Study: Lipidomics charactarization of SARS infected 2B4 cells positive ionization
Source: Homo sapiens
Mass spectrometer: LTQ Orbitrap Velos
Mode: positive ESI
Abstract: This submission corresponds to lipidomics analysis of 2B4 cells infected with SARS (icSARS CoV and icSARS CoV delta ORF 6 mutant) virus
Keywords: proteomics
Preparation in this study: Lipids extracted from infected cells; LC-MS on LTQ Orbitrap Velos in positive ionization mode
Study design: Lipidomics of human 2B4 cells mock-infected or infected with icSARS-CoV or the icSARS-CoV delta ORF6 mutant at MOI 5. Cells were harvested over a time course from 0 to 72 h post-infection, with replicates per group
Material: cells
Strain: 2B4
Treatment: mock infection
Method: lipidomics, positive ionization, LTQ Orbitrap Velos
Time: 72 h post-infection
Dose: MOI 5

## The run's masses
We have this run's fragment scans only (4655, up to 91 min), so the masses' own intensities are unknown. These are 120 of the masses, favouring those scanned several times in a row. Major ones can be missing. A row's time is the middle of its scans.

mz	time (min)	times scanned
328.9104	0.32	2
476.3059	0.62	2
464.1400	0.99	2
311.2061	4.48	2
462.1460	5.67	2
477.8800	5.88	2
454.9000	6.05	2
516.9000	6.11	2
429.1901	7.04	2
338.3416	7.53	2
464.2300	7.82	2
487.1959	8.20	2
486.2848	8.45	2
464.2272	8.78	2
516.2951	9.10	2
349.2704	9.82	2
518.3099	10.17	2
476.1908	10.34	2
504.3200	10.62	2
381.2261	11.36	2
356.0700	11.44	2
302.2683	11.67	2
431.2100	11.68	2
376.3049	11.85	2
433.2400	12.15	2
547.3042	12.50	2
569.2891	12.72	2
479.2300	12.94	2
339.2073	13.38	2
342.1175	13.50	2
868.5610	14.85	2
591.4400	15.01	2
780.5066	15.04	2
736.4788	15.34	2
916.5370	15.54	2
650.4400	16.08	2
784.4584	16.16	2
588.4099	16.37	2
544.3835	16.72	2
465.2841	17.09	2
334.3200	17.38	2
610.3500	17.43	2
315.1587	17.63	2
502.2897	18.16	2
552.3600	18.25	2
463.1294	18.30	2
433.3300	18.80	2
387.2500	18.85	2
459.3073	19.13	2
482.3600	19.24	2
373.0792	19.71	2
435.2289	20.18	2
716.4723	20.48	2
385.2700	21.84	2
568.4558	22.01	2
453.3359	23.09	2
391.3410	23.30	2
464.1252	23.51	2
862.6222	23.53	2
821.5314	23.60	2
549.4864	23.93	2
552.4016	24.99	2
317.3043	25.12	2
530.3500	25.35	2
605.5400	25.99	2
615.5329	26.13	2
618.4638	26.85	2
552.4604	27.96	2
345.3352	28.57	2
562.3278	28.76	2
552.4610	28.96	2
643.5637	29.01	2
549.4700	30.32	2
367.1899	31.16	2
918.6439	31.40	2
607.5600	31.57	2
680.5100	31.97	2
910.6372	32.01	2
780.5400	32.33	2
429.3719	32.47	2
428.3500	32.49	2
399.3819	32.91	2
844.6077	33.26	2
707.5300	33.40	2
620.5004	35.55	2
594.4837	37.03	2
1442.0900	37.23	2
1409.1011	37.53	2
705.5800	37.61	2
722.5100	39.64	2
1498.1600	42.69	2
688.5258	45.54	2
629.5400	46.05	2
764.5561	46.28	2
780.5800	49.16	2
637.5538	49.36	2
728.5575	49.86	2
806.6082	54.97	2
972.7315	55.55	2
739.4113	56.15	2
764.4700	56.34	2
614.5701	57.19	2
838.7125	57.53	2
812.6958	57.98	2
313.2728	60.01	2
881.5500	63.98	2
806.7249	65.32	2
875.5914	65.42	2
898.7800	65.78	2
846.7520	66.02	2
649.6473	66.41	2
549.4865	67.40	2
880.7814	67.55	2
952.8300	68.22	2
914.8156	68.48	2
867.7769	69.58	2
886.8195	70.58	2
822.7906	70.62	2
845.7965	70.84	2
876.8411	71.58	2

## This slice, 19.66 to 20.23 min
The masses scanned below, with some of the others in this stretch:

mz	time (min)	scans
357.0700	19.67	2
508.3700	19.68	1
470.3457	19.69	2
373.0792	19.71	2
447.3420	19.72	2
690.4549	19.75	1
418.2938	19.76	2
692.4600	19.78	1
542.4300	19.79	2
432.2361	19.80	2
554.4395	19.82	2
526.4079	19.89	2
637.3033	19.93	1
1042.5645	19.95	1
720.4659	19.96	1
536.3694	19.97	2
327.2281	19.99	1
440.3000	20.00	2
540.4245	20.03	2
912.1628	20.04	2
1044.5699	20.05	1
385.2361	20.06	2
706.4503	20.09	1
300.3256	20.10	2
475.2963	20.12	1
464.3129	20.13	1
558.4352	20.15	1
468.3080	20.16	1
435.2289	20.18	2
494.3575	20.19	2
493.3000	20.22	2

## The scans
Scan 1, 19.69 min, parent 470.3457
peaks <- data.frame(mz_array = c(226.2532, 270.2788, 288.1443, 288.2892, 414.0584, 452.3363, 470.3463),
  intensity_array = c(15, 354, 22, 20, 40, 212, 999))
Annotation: Ion C26H48NO6+; neutral C26H47NO6, RDBE 4; structure open.
Annotated peaks:
- 226.2532 = C15H32N+
- 270.2788 = C17H36NO+
- 288.1443 = C13H22NO6+
- 288.2892 = C17H38NO2+
- 452.3363 = C26H46NO5+ (H2O lost)
- 470.3463 = C26H48NO6+ precursor

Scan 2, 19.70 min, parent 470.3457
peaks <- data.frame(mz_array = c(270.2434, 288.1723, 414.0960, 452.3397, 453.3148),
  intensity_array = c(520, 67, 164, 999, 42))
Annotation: Tentative composition C26H48NO6+.

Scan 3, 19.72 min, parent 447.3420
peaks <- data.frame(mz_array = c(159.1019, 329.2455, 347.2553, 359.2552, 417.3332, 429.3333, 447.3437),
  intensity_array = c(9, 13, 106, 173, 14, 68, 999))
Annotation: Tentative composition C26H48NaO4+. This scan alone may not settle the call.
Annotated peaks:
- 159.1019 = C8H15O3+
- 329.2455 = C20H34NaO2+
- 347.2553 = C20H36NaO3+
- 359.2552 = C21H36NaO3+ (C5H12O lost)
- 417.3332 = C25H46NaO3+ (CH2O lost)
- 429.3333 = C26H46NaO3+ (H2O lost)
- 447.3437 = C26H48NaO4+ precursor

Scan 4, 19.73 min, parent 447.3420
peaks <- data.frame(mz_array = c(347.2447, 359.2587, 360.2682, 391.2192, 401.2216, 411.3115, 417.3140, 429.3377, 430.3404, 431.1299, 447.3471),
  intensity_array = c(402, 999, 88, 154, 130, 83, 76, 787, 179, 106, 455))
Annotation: Tentative composition C26H48NaO4+. This scan alone may not settle the call.

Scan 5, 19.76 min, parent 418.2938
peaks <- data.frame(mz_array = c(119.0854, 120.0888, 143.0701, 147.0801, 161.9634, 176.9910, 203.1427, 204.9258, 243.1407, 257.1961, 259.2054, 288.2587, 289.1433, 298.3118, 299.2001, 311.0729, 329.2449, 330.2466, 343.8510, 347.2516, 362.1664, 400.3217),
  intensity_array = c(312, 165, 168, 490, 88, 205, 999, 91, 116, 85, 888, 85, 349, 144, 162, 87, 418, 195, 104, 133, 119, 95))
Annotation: Tentative composition C25H40NO4+. This scan alone may not settle the call.
Annotated peaks:
- 119.0854 = C9H11+
- 143.0701 = C7H11O3+
- 147.0801 = C10H11O+
- 203.1427 = C14H19O+
- 259.2054 = C18H27O+
- 289.1433 = C17H21O4+
- 299.2001 = C20H27O2+
Ranked candidates for C25H36O4 [M+NH4]+:
- Lenabasum, CCCCCCC(C)(C)c1cc(O)c2c(c1)OC(C)(C)C1CC=C(C(=O)O)CC21: 0.35
- none of these: 0.65

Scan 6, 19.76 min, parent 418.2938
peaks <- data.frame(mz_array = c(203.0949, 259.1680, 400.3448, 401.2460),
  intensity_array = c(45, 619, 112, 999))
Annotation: Tentative composition C25H40NO4+. This scan alone may not settle the call. Much of the strong signal is not assigned to this ion.

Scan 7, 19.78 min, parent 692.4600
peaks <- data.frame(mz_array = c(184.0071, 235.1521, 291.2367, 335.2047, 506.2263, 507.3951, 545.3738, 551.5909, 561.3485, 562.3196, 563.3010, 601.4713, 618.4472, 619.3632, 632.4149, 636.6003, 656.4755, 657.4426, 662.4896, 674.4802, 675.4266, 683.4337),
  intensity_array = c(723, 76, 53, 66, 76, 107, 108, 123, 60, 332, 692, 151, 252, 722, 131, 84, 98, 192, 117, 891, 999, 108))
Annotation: Tentative composition C41H62N3O6+. This scan alone may not settle the call.

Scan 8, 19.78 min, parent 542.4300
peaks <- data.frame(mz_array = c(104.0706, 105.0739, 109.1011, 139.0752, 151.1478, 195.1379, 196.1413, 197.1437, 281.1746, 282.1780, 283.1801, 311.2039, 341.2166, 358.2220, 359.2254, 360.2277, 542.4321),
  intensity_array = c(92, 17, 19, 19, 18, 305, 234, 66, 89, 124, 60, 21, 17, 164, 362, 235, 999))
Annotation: By mass alone: 109.1011 C8H13+, 104.0706 C4H10NO2+.

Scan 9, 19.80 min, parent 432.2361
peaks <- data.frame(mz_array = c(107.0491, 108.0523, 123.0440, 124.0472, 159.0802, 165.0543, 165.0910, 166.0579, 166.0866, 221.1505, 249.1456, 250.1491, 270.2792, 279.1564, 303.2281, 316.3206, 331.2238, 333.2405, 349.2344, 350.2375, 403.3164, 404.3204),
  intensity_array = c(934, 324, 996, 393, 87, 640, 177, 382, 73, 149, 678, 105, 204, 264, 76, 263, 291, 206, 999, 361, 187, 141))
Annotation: By mass alone: 107.0491 C7H7O+.

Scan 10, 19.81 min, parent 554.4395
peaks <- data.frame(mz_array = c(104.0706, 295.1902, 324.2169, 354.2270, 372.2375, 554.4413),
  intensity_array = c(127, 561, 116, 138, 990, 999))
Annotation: Tentative formulas, best first: C32H60NO6+ 0.86. Under C32H60NO6+: fragment formulas: 372.2375 C19H34NO6+, 354.2270 C19H32NO5+, 324.2169 C18H30NO4+, 295.1902 C17H27O4+.

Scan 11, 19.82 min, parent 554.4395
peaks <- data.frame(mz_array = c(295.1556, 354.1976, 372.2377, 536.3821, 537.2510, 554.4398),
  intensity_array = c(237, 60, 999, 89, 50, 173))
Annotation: Tentative formulas, best first: C32H60NO6+ 0.34.

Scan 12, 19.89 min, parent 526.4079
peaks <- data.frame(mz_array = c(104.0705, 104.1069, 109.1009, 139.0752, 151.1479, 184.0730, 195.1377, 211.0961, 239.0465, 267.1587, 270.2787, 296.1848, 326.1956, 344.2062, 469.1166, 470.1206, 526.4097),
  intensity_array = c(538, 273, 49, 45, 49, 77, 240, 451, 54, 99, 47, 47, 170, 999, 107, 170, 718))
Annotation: Tentative formulas, best first: C30H56NO6+ 0.61. Under C30H56NO6+: assigned product ions: 344.2062 C17H30NO6+, 326.1956 C17H28NO5+, 296.1848 C16H26NO4+, 270.2787 C17H36NO+, 267.1587 C15H23O4+, 211.0961 C11H15O4+, 195.1377 C12H19O2+, 151.1479 C11H19+, 139.0752 C8H11O2+, 109.1009 C8H13+.

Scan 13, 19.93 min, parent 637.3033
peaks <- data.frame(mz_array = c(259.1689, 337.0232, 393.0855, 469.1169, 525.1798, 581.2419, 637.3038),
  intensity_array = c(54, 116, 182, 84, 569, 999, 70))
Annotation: Tentatively CC(C)(C)c1ccc(OP2(=O)OCC3(CO2)COP(=O)(Oc2ccc(C(C)(C)C)cc2C(C)(C)C)OC3)c(C(C)(C)C)c1 (C33H50O8P2, [M+H]+). This scan alone may not settle the call.
Annotated peaks:
- 259.1689 = C17H23O2+
- 337.0232 = C11H15O8P2+
- 393.0855 = C15H23O8P2+
- 469.1169 = C21H27O8P2+
- 525.1798 = C25H35O8P2+
- 581.2419 = C29H43O8P2+ (C4H8 lost)
- 637.3038 = C33H51O8P2+ precursor
Ranked candidates for C33H50O8P2 [M+H]+:
- CC(C)(C)c1ccc(OP2(=O)OCC3(CO2)COP(=O)(Oc2ccc(C(C)(C)C)cc2C(C)(C)C)OC3)c(C(C)(C)C)c1: 0.60
- none of these: 0.40

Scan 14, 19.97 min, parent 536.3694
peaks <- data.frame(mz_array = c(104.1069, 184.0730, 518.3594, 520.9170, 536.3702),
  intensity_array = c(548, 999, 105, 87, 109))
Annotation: Fragments are those of a lysophosphatidylcholine. Mass fits LPC 19:1, C27H54NO7P, as [M+H]+.
Annotated peaks:
- 104.1069 = C5H14NO+
- 184.0730 = C5H15NO4P+
- 518.3594 = C27H53NO6P+ (H2O lost)
- 536.3702 = C27H55NO7P+ precursor

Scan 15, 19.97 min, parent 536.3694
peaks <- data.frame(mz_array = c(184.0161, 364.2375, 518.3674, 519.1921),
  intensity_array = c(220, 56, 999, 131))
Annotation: Composition C27H55NO7P+; not identified further. This scan alone may not settle the call. Much of the strong signal is not assigned to this ion.

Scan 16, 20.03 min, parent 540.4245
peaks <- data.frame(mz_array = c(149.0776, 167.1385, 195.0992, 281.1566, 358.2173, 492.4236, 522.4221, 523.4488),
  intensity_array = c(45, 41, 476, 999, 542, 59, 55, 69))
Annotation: Tentative composition C31H58NO6+. This scan alone may not settle the call. Much of the strong signal is not assigned to this ion.

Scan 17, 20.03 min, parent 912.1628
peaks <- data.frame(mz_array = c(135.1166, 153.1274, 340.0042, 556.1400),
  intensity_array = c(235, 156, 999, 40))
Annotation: Tentatively 3-Hydroxy-3-methylglutaryl-CoA, CC(O)(CC(=O)O)CC(=O)SCCNC(=O)CCNC(=O)C(O)C(C)(C)COP(=O)(O)OP(=O)(O)OCC1OC(n2cnc3c(N)ncnc32)C(O)C1OP(=O)(O)O or a related isomer (C27H44N7O20P3S, [M+H]+).
Annotated peaks:
- 135.1166 = C10H15+
- 153.1274 = C10H17O+
Ranked candidates for C27H44N7O20P3S [M+H]+:
- 3-Hydroxy-3-methylglutaryl-CoA, CC(O)(CC(=O)O)CC(=O)SCCNC(=O)CCNC(=O)C(O)C(C)(C)COP(=O)(O)OP(=O)(O)OCC1OC(n2cnc3c(N)ncnc32)C(O)C1OP(=O)(O)O: 0.38
- none of these: 0.62

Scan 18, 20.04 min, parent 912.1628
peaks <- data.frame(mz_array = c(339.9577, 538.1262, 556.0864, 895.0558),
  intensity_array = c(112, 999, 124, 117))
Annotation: Tentatively 3-Hydroxy-3-methylglutaryl-CoA, CC(O)(CC(=O)O)CC(=O)SCCNC(=O)CCNC(=O)C(O)C(C)(C)COP(=O)(O)OP(=O)(O)OCC1OC(n2cnc3c(N)ncnc32)C(O)C1OP(=O)(O)O (C27H44N7O20P3S, [M+H]+). Likely class: Fatty Acyls.
Ranked candidates for C27H44N7O20P3S [M+H]+:
- 3-Hydroxy-3-methylglutaryl-CoA, CC(O)(CC(=O)O)CC(=O)SCCNC(=O)CCNC(=O)C(O)C(C)(C)COP(=O)(O)OP(=O)(O)OCC1OC(n2cnc3c(N)ncnc32)C(O)C1OP(=O)(O)O: 0.56
- 3-Hydroxyadipyl-CoA, CC(C)(COP(=O)(O)OP(=O)(O)OCC1OC(n2cnc3c(N)ncnc32)C(O)C1OP(=O)(O)O)C(O)C(=O)NCCC(=O)NCCSC(=O)CC(O)CCC(=O)O: 0.08
- CC(O)(CCC(=O)SCCNC(=O)CCNC(=O)C(O)C(C)(C)COP(=O)(O)OP(=O)(O)OCC1OC(n2cnc3c(N)ncnc32)C(O)C1OP(=O)(O)O)C(=O)O: 0.03
- none of these: 0.33

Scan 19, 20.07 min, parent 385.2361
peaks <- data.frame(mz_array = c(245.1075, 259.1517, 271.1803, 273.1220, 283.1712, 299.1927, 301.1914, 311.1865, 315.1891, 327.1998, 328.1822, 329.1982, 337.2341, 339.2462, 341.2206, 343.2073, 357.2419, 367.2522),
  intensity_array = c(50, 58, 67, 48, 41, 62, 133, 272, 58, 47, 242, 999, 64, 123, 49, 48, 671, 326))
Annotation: Composition C24H33O4+; not identified further. This scan alone may not settle the call. Much of the strong signal is not assigned to this ion.

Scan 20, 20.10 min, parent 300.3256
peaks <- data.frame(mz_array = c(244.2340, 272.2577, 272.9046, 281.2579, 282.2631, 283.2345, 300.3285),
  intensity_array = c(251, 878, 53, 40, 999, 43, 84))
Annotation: Composition C19H42NO+; not identified further. This scan alone may not settle the call. Much of the strong signal is not assigned to this ion.

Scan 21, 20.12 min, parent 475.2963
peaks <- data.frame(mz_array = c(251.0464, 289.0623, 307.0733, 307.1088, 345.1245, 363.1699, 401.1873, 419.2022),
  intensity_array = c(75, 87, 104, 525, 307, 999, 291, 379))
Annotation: Tentative composition C28H44O4P+.
Annotated peaks:
- 251.0464 = C12H12O4P+
- 307.1088 = C16H20O4P+
- 363.1699 = C20H28O4P+

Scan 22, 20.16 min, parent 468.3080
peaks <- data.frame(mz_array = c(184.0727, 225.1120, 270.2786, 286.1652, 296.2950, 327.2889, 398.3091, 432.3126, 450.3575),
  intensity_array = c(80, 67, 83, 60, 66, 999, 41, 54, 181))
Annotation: Composition C22H47NO7P+; not identified further. Likely class: Glycerophospholipids.
Annotated peaks:
- 184.0727 = C5H15NO4P+
- 225.1120 = C12H17O4+
- 270.2786 = C17H36NO+
- 296.2950 = C19H38NO+
- 327.2889 = C20H39O3+

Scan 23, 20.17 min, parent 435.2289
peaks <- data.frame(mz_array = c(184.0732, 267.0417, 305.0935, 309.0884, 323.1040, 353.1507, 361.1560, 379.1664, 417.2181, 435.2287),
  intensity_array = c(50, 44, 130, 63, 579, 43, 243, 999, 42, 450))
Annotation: Losses from the precursor: C4H8 to 379.1664. Tentative formulas, best first: C24H36O5P+ 0.45.

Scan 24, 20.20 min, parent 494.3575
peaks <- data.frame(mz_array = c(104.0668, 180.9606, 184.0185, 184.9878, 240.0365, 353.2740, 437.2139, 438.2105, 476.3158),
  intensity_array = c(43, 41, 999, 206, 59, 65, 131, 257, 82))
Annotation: Composition C25H53NO6P+; not identified further. This scan alone may not settle the call. Much of the strong signal is not assigned to this ion.

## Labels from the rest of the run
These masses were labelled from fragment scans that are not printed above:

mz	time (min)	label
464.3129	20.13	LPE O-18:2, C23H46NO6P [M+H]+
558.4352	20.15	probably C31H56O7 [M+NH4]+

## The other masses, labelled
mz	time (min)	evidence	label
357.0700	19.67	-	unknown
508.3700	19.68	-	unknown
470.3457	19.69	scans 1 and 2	C26H48NO6+
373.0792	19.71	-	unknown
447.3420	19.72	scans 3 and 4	tentatively C26H48NaO4+
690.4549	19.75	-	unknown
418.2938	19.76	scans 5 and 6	tentatively C25H40NO4+
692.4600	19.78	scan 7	tentatively C41H62N3O6+
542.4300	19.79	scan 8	unknown
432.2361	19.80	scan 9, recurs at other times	unknown (perhaps background, or a peak's tail)
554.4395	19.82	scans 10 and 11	unknown
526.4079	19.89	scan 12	unknown
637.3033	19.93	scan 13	tentatively CC(C)(C)c1ccc(OP2(=O)OCC3(CO2)COP(=O)(Oc2ccc(C(C)(C)C)cc2C(C)(C)C)OC3)c(C(C)(C)C)c1, C33H50O8P2 [M+H]+, usually a lab contaminant
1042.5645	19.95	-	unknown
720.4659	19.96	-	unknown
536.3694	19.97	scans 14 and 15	LPC 19:1, C27H54NO7P [M+H]+
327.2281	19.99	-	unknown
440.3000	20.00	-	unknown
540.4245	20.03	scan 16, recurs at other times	tentatively C31H58NO6+ (the spectrum may be mixed) (perhaps background, or a peak's tail)
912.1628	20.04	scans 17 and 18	tentatively 3-Hydroxy-3-methylglutaryl-CoA or an isomer, C27H44N7O20P3S [M+H]+
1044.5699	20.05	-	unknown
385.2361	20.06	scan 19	probably C24H33O4+ (the spectrum may be mixed)
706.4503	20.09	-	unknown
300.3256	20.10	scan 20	probably C19H42NO+ (the spectrum may be mixed)
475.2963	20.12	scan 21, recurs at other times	tentatively C28H44O4P+ (perhaps background, or a peak's tail)
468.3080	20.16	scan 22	C22H47NO7P+
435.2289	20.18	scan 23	unknown
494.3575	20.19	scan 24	probably C25H53NO6P+ (the spectrum may be mixed)
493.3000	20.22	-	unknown